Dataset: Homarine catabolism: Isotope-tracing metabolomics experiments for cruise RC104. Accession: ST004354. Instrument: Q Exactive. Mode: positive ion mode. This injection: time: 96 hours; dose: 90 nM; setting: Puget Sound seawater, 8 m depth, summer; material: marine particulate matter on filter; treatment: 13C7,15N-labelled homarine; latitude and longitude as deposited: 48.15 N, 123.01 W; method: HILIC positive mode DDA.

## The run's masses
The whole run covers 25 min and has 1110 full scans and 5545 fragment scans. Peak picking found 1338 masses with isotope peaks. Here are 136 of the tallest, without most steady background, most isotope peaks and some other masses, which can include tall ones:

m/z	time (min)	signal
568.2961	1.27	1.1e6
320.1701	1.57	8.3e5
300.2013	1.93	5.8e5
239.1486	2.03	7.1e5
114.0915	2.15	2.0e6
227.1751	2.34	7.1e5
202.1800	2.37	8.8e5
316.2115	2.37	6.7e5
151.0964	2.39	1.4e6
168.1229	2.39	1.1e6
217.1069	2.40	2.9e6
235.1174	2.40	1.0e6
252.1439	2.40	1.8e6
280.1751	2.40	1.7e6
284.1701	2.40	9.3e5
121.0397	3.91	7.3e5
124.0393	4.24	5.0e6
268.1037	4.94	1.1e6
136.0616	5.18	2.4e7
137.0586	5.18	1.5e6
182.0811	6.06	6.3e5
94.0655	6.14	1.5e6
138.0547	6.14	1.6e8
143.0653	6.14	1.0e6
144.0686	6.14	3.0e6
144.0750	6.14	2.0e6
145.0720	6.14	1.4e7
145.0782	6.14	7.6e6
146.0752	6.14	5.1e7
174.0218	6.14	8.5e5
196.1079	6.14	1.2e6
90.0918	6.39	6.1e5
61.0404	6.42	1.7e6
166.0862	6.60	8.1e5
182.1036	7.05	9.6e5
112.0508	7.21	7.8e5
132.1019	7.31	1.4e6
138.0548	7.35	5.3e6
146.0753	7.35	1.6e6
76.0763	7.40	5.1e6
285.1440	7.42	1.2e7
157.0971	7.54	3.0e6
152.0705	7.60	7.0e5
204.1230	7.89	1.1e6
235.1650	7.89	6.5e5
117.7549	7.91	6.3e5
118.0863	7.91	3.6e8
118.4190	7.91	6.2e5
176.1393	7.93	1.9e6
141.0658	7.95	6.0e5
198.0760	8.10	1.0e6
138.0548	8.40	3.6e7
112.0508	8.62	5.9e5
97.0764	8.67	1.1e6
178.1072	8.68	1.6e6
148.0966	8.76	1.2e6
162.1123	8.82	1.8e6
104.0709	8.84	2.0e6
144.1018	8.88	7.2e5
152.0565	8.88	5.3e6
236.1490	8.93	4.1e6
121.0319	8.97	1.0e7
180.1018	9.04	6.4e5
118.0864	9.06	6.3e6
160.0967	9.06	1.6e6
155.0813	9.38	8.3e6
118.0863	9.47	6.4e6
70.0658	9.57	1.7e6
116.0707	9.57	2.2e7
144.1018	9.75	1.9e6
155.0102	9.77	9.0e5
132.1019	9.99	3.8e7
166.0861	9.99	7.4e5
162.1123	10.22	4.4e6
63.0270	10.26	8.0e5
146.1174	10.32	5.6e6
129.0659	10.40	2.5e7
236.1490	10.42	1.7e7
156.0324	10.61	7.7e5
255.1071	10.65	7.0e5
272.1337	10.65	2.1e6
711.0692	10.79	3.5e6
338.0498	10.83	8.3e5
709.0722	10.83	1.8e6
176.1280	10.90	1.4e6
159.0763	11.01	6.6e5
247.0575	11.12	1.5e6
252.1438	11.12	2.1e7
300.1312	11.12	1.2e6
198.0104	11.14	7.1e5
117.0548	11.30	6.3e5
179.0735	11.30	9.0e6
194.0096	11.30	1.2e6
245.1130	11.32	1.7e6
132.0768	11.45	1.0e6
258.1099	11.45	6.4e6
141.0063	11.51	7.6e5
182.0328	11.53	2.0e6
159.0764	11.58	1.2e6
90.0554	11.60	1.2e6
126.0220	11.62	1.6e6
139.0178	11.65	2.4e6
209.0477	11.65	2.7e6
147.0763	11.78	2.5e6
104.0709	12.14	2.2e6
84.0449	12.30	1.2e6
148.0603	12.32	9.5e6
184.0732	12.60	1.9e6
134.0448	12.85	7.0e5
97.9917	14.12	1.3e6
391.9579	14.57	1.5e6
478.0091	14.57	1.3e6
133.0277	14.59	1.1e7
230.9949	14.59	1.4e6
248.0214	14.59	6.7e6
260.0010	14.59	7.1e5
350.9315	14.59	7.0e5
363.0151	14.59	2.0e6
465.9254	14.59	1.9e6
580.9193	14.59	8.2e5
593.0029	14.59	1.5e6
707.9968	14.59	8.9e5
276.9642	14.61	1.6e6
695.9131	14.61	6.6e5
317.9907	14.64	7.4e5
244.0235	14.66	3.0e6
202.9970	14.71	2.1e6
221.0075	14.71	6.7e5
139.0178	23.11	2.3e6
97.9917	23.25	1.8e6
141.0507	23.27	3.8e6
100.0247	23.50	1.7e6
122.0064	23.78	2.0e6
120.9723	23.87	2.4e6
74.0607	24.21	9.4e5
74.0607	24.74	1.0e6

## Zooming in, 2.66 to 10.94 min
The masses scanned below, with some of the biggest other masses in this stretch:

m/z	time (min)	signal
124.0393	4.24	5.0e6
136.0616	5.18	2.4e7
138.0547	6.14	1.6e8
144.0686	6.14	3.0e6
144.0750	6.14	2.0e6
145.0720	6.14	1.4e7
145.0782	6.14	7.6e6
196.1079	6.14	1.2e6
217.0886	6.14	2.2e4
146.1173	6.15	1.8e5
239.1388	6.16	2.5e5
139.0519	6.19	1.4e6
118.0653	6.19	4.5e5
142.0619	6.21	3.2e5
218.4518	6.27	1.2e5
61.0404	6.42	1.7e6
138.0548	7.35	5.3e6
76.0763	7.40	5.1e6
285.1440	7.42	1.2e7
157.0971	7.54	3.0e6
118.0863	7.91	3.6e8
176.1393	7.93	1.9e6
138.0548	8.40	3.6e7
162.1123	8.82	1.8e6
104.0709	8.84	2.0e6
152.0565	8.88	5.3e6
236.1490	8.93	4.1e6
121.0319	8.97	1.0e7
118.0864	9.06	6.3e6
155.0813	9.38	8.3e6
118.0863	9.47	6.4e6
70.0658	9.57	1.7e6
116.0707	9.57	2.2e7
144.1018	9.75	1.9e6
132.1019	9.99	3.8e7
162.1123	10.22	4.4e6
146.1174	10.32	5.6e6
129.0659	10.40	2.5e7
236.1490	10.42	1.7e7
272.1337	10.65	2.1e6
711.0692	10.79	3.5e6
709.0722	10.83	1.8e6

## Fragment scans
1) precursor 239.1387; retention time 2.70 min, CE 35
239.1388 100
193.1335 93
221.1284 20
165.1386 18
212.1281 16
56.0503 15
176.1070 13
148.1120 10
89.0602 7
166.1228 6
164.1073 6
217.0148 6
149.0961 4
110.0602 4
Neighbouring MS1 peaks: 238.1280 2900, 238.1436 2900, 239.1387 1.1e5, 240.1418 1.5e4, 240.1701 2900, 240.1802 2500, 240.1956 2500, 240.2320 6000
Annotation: Ion formula C12H19N2O3+; adduct and structure open. Estimated probability 0.98. Class: Carboxylic acids and derivatives.
Possible structures for C12H18N2O3 [M+H]+ (probability):
- 4% O=C(O)C1C2CNCC(C2)C2CCCC(=O)N21
- 4% 2-amino-6-(2-formyl-5-methylpyrrol-1-yl)hexanoic acid, Cc1ccc(C=O)n1CCCCC(N)C(=O)O (in silico)
- 3% O=C(O)C1CC2(CN1)CC1(CCCC1)NC2=O
- 89% not listed
Assigned peaks:
- 239.1388 precursor
- 221.1284 C12H17N2O2+ (H2O lost)
- 212.1281 C11H18NO3+ (HCN lost)
- 193.1335 C11H17N2O+ (CH2O2 lost)
- 176.1070 C11H14NO+ (CH5NO2 lost)
- 166.1228 C10H16NO+ (C2H3NO2 lost)
- 165.1386 C10H17N2+ (C2H2O3 lost)
- 164.1073 C10H14NO+ (C2H5NO2 lost)
- 149.0961 C10H13O+ (C2H6N2O2 lost)
- 148.1120 C10H14N+ (C2H5NO3 lost)
- 110.0602 C6H8NO+ (C6H11NO2 lost)
- 56.0503 C3H6N+ (C9H13NO3 lost)

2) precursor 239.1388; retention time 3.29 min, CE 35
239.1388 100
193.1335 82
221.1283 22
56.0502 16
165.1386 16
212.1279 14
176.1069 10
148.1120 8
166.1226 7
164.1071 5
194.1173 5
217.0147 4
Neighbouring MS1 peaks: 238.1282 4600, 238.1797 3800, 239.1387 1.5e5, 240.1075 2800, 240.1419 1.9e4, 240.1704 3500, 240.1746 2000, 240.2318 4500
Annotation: Ion formula C12H19N2O3+; adduct and structure open. Estimated probability 0.98. Class: Carboxylic acids and derivatives.
Possible structures for C12H18N2O3 [M+H]+ (probability):
- 4% O=C(O)C1C2CNCC(C2)C2CCCC(=O)N21
- 4% 2-amino-6-(2-formyl-5-methylpyrrol-1-yl)hexanoic acid, Cc1ccc(C=O)n1CCCCC(N)C(=O)O (in silico)
- 3% O=C(O)C1CC2(CN1)CC1(CCCC1)NC2=O
- 89% not listed
Assigned peaks:
- 239.1388 precursor
- 221.1283 C12H17N2O2+ (H2O lost)
- 212.1279 C11H18NO3+ (HCN lost)
- 194.1173 C11H16NO2+ (CH3NO lost)
- 193.1335 C11H17N2O+ (CH2O2 lost)
- 176.1069 C11H14NO+ (CH5NO2 lost)
- 166.1226 C10H16NO+ (C2H3NO2 lost)
- 165.1386 C10H17N2+ (C2H2O3 lost)
- 164.1071 C10H14NO+ (C2H5NO2 lost)
- 148.1120 C10H14N+ (C2H5NO3 lost)
- 56.0502 C3H6N+ (C9H13NO3 lost)

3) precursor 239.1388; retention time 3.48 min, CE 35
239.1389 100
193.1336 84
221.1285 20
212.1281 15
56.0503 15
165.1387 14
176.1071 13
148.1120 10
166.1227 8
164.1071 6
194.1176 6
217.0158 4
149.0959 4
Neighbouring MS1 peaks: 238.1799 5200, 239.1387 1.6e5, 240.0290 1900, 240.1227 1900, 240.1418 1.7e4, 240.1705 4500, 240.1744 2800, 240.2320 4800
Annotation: Ion formula C12H19N2O3+; adduct and structure open. Estimated probability 0.98. Class: Carboxylic acids and derivatives.
Possible structures for C12H18N2O3 [M+H]+ (probability):
- 4% O=C(O)C1C2CNCC(C2)C2CCCC(=O)N21
- 4% 2-amino-6-(2-formyl-5-methylpyrrol-1-yl)hexanoic acid, Cc1ccc(C=O)n1CCCCC(N)C(=O)O (in silico)
- 3% O=C(O)C1CC2(CN1)CC1(CCCC1)NC2=O
- 89% not listed
Assigned peaks:
- 239.1389 precursor
- 221.1285 C12H17N2O2+ (H2O lost)
- 212.1281 C11H18NO3+ (HCN lost)
- 194.1176 C11H16NO2+ (CH3NO lost)
- 193.1336 C11H17N2O+ (CH2O2 lost)
- 176.1071 C11H14NO+ (CH5NO2 lost)
- 166.1227 C10H16NO+ (C2H3NO2 lost)
- 165.1387 C10H17N2+ (C2H2O3 lost)
- 164.1071 C10H14NO+ (C2H5NO2 lost)
- 149.0959 C10H13O+ (C2H6N2O2 lost)
- 148.1120 C10H14N+ (C2H5NO3 lost)
- 56.0503 C3H6N+ (C9H13NO3 lost)

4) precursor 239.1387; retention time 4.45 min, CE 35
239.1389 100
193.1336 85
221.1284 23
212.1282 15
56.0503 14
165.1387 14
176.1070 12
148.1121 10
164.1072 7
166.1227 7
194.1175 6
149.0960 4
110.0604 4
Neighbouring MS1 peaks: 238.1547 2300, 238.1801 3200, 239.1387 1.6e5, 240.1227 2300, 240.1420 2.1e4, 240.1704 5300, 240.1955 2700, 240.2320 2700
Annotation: Ion formula C12H19N2O3+; adduct and structure open. Estimated probability 0.98. Class: Carboxylic acids and derivatives.
Possible structures for C12H18N2O3 [M+H]+ (probability):
- 4% O=C(O)C1C2CNCC(C2)C2CCCC(=O)N21
- 4% 2-amino-6-(2-formyl-5-methylpyrrol-1-yl)hexanoic acid, Cc1ccc(C=O)n1CCCCC(N)C(=O)O (in silico)
- 3% O=C(O)C1CC2(CN1)CC1(CCCC1)NC2=O
- 89% not listed
Assigned peaks:
- 239.1389 precursor
- 221.1284 C12H17N2O2+ (H2O lost)
- 212.1282 C11H18NO3+ (HCN lost)
- 194.1175 C11H16NO2+ (CH3NO lost)
- 193.1336 C11H17N2O+ (CH2O2 lost)
- 176.1070 C11H14NO+ (CH5NO2 lost)
- 166.1227 C10H16NO+ (C2H3NO2 lost)
- 165.1387 C10H17N2+ (C2H2O3 lost)
- 164.1072 C10H14NO+ (C2H5NO2 lost)
- 149.0960 C10H13O+ (C2H6N2O2 lost)
- 148.1121 C10H14N+ (C2H5NO3 lost)
- 110.0604 C6H8NO+ (C6H11NO2 lost)
- 56.0503 C3H6N+ (C9H13NO3 lost)

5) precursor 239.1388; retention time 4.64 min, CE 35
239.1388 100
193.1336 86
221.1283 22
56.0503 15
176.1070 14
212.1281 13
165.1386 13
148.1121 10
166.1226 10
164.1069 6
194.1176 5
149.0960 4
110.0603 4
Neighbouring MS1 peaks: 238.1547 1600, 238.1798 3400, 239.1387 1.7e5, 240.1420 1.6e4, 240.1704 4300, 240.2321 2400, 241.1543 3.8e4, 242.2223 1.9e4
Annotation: Ion formula C12H19N2O3+; adduct and structure open. Estimated probability 0.98. Class: Carboxylic acids and derivatives.
Possible structures for C12H18N2O3 [M+H]+ (probability):
- 4% O=C(O)C1C2CNCC(C2)C2CCCC(=O)N21
- 4% 2-amino-6-(2-formyl-5-methylpyrrol-1-yl)hexanoic acid, Cc1ccc(C=O)n1CCCCC(N)C(=O)O (in silico)
- 3% O=C(O)C1CC2(CN1)CC1(CCCC1)NC2=O
- 89% not listed
Assigned peaks:
- 239.1388 precursor
- 221.1283 C12H17N2O2+ (H2O lost)
- 212.1281 C11H18NO3+ (HCN lost)
- 194.1176 C11H16NO2+ (CH3NO lost)
- 193.1336 C11H17N2O+ (CH2O2 lost)
- 176.1070 C11H14NO+ (CH5NO2 lost)
- 166.1226 C10H16NO+ (C2H3NO2 lost)
- 165.1386 C10H17N2+ (C2H2O3 lost)
- 164.1069 C10H14NO+ (C2H5NO2 lost)
- 149.0960 C10H13O+ (C2H6N2O2 lost)
- 148.1121 C10H14N+ (C2H5NO3 lost)
- 110.0603 C6H8NO+ (C6H11NO2 lost)
- 56.0503 C3H6N+ (C9H13NO3 lost)

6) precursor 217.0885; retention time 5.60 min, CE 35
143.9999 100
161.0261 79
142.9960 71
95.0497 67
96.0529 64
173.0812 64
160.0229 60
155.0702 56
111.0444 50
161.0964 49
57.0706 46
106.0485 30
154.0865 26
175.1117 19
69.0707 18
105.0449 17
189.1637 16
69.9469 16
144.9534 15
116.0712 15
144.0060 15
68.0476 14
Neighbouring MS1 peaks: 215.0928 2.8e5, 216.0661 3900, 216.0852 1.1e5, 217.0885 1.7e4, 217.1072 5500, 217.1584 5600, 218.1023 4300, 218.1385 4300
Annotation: Losses from the precursor: C4H8 to 161.0261. Low-mass fragments fit 155.0702 C8H11O3+, 154.0865 C8H12NO2+, 111.0444 C6H7O2+, 95.0497 C6H7O+. No formula scored well. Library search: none.

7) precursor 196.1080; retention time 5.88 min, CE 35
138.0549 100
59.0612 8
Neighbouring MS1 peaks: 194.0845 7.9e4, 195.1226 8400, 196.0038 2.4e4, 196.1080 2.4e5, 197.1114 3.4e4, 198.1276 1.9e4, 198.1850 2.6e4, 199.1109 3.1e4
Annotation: Tentative composition C9H14N3O2+. Estimated probability 0.64.
Assigned peaks:
- 138.0549 C7H8NO2+ (C2H6N2 lost)
- 59.0612 C2H7N2+ (C7H7NO2 lost)

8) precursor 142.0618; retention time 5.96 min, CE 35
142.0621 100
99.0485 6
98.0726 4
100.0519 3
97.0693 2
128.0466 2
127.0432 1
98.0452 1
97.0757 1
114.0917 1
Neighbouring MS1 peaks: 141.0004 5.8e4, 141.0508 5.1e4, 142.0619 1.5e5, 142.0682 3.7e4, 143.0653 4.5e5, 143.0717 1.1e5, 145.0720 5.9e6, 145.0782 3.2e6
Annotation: Losses from the precursor: CO2 to 98.0726. No formula scored well. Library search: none.

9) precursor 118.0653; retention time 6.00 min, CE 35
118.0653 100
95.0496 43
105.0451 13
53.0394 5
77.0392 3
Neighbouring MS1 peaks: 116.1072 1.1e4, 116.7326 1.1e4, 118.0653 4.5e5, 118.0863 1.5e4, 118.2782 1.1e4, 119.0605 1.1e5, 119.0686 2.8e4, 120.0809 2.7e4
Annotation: Tentative composition C8H8N+.

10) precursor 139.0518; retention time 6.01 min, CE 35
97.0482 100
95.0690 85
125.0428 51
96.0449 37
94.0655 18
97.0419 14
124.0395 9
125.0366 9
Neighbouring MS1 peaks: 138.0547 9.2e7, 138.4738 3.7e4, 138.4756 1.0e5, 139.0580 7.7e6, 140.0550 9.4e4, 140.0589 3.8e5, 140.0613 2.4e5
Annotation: Low-mass fragments fit 124.0395 C6H6NO2+, 96.0449 C5H6NO+. No formula scored well. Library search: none. The spectrum may be mixed.

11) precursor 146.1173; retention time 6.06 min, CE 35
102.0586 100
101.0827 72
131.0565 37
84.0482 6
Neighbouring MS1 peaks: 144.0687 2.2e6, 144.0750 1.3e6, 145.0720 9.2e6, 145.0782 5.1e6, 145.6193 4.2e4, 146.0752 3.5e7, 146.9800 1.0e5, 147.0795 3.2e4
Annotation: Tentative composition C7H16NO2+. This spectrum alone may not be enough to confirm it. The spectrum may be mixed.

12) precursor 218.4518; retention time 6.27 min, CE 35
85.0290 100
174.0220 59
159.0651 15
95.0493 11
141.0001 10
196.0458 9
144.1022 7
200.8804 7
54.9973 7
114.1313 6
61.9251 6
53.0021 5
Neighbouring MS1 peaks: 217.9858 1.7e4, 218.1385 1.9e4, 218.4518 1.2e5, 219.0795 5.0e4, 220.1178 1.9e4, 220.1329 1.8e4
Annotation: No formula scored well. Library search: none.

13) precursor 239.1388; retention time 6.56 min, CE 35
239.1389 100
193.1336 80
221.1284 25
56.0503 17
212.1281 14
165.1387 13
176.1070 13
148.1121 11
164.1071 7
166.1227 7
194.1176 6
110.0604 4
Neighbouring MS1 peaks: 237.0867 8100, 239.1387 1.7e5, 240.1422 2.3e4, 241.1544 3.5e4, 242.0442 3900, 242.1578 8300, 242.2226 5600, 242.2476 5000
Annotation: Ion formula C12H19N2O3+; adduct and structure open. Estimated probability 0.98. Class: Carboxylic acids and derivatives.
Possible structures for C12H18N2O3 [M+H]+ (probability):
- 4% O=C(O)C1C2CNCC(C2)C2CCCC(=O)N21
- 4% 2-amino-6-(2-formyl-5-methylpyrrol-1-yl)hexanoic acid, Cc1ccc(C=O)n1CCCCC(N)C(=O)O (in silico)
- 3% O=C(O)C1CC2(CN1)CC1(CCCC1)NC2=O
- 89% not listed
Assigned peaks:
- 239.1389 precursor
- 221.1284 C12H17N2O2+ (H2O lost)
- 212.1281 C11H18NO3+ (HCN lost)
- 194.1176 C11H16NO2+ (CH3NO lost)
- 193.1336 C11H17N2O+ (CH2O2 lost)
- 176.1070 C11H14NO+ (CH5NO2 lost)
- 166.1227 C10H16NO+ (C2H3NO2 lost)
- 165.1387 C10H17N2+ (C2H2O3 lost)
- 164.1071 C10H14NO+ (C2H5NO2 lost)
- 148.1121 C10H14N+ (C2H5NO3 lost)
- 110.0604 C6H8NO+ (C6H11NO2 lost)
- 56.0503 C3H6N+ (C9H13NO3 lost)

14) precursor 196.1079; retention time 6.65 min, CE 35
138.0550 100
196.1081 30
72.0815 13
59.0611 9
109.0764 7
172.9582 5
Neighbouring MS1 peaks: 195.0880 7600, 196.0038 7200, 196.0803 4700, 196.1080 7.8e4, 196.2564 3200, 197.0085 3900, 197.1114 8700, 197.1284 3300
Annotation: Tentative composition C9H14N3O2+. Estimated probability 0.64.
Assigned peaks:
- 196.1081 precursor
- 138.0550 C7H8NO2+ (C2H6N2 lost)
- 109.0764 C6H9N2+ (C3H5NO2 lost)
- 72.0815 C4H10N+ (C5H4N2O2 lost)
- 59.0611 C2H7N2+ (C7H7NO2 lost)

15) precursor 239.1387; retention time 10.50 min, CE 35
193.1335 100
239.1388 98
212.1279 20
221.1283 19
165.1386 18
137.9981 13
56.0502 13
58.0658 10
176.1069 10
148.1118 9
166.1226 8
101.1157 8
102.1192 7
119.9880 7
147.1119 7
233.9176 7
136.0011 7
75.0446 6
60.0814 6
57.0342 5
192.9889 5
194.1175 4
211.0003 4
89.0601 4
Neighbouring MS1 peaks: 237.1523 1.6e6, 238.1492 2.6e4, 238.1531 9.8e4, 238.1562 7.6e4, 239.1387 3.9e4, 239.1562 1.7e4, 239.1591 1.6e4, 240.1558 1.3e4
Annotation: Ion formula C12H19N2O3+; adduct and structure open. Estimated probability 0.97.
Assigned peaks:
- 239.1388 precursor
- 221.1283 C12H17N2O2+ (H2O lost)
- 212.1279 C11H18NO3+ (HCN lost)
- 194.1175 C11H16NO2+ (CH3NO lost)
- 193.1335 C11H17N2O+ (CH2O2 lost)
- 176.1069 C11H14NO+ (CH5NO2 lost)
- 166.1226 C10H16NO+ (C2H3NO2 lost)
- 165.1386 C10H17N2+ (C2H2O3 lost)
- 148.1118 C10H14N+ (C2H5NO3 lost)
- 75.0446 C3H7O2+ (C9H12N2O lost)
- 60.0814 C3H10N+ (C9H9NO3 lost)
- 58.0658 C3H8N+ (C9H11NO3 lost)
- 57.0342 C3H5O+ (C9H14N2O2 lost)
- 56.0502 C3H6N+ (C9H13NO3 lost)

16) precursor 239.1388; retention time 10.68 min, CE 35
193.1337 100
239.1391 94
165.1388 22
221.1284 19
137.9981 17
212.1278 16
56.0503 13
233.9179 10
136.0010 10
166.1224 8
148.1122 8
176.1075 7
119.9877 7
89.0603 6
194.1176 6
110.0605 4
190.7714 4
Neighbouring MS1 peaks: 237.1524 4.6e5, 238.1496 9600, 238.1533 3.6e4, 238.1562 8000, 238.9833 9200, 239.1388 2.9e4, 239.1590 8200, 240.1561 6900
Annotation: Ion formula C12H19N2O3+; adduct and structure open. Estimated probability 0.97.
Assigned peaks:
- 239.1391 precursor
- 221.1284 C12H17N2O2+ (H2O lost)
- 212.1278 C11H18NO3+ (HCN lost)
- 194.1176 C11H16NO2+ (CH3NO lost)
- 193.1337 C11H17N2O+ (CH2O2 lost)
- 176.1075 C11H14NO+ (CH5NO2 lost)
- 166.1224 C10H16NO+ (C2H3NO2 lost)
- 165.1388 C10H17N2+ (C2H2O3 lost)
- 148.1122 C10H14N+ (C2H5NO3 lost)
- 110.0605 C6H8NO+ (C6H11NO2 lost)
- 56.0503 C3H6N+ (C9H13NO3 lost)

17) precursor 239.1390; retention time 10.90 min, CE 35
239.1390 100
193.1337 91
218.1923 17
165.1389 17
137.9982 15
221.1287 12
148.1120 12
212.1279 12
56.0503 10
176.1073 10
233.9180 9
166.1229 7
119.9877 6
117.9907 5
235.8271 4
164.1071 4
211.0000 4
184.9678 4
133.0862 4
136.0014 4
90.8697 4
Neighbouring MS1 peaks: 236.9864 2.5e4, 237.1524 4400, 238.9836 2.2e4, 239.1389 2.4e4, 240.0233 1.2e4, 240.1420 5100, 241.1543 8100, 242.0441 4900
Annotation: Ion formula C12H19N2O3+; adduct and structure open. Estimated probability 0.97.
Assigned peaks:
- 239.1390 precursor
- 221.1287 C12H17N2O2+ (H2O lost)
- 212.1279 C11H18NO3+ (HCN lost)
- 193.1337 C11H17N2O+ (CH2O2 lost)
- 176.1073 C11H14NO+ (CH5NO2 lost)
- 166.1229 C10H16NO+ (C2H3NO2 lost)
- 165.1389 C10H17N2+ (C2H2O3 lost)
- 164.1071 C10H14NO+ (C2H5NO2 lost)
- 148.1120 C10H14N+ (C2H5NO3 lost)
- 56.0503 C3H6N+ (C9H13NO3 lost)

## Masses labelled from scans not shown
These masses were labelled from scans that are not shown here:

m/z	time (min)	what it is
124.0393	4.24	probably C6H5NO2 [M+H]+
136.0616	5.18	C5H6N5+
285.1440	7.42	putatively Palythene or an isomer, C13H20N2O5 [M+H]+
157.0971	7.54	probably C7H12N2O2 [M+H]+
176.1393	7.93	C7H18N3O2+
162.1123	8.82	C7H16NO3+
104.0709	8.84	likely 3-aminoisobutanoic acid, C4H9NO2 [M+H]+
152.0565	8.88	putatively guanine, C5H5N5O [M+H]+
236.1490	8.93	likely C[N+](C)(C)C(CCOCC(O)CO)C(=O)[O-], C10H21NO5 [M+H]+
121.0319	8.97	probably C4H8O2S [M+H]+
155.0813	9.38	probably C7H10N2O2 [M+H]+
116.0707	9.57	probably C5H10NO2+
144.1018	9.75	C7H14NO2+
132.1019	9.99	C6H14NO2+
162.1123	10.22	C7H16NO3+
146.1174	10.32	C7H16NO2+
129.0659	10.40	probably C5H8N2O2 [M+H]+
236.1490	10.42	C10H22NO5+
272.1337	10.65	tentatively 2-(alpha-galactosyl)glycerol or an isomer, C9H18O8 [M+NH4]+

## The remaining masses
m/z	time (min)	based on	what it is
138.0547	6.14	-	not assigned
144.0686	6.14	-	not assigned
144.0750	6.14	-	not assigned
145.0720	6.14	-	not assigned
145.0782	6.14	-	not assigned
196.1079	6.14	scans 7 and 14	tentatively C9H14N3O2+
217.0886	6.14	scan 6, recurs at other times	not assigned (perhaps background, or a peak's tail)
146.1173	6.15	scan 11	tentatively C7H16NO2+ (the spectrum may be mixed)
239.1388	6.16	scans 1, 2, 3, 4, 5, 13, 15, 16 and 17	C12H19N2O3+
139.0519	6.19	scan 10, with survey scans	probably an isotope peak of 138.0547
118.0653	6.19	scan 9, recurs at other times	tentatively C8H8N+ (perhaps background, or a peak's tail)
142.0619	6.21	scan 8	not assigned
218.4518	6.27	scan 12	not assigned
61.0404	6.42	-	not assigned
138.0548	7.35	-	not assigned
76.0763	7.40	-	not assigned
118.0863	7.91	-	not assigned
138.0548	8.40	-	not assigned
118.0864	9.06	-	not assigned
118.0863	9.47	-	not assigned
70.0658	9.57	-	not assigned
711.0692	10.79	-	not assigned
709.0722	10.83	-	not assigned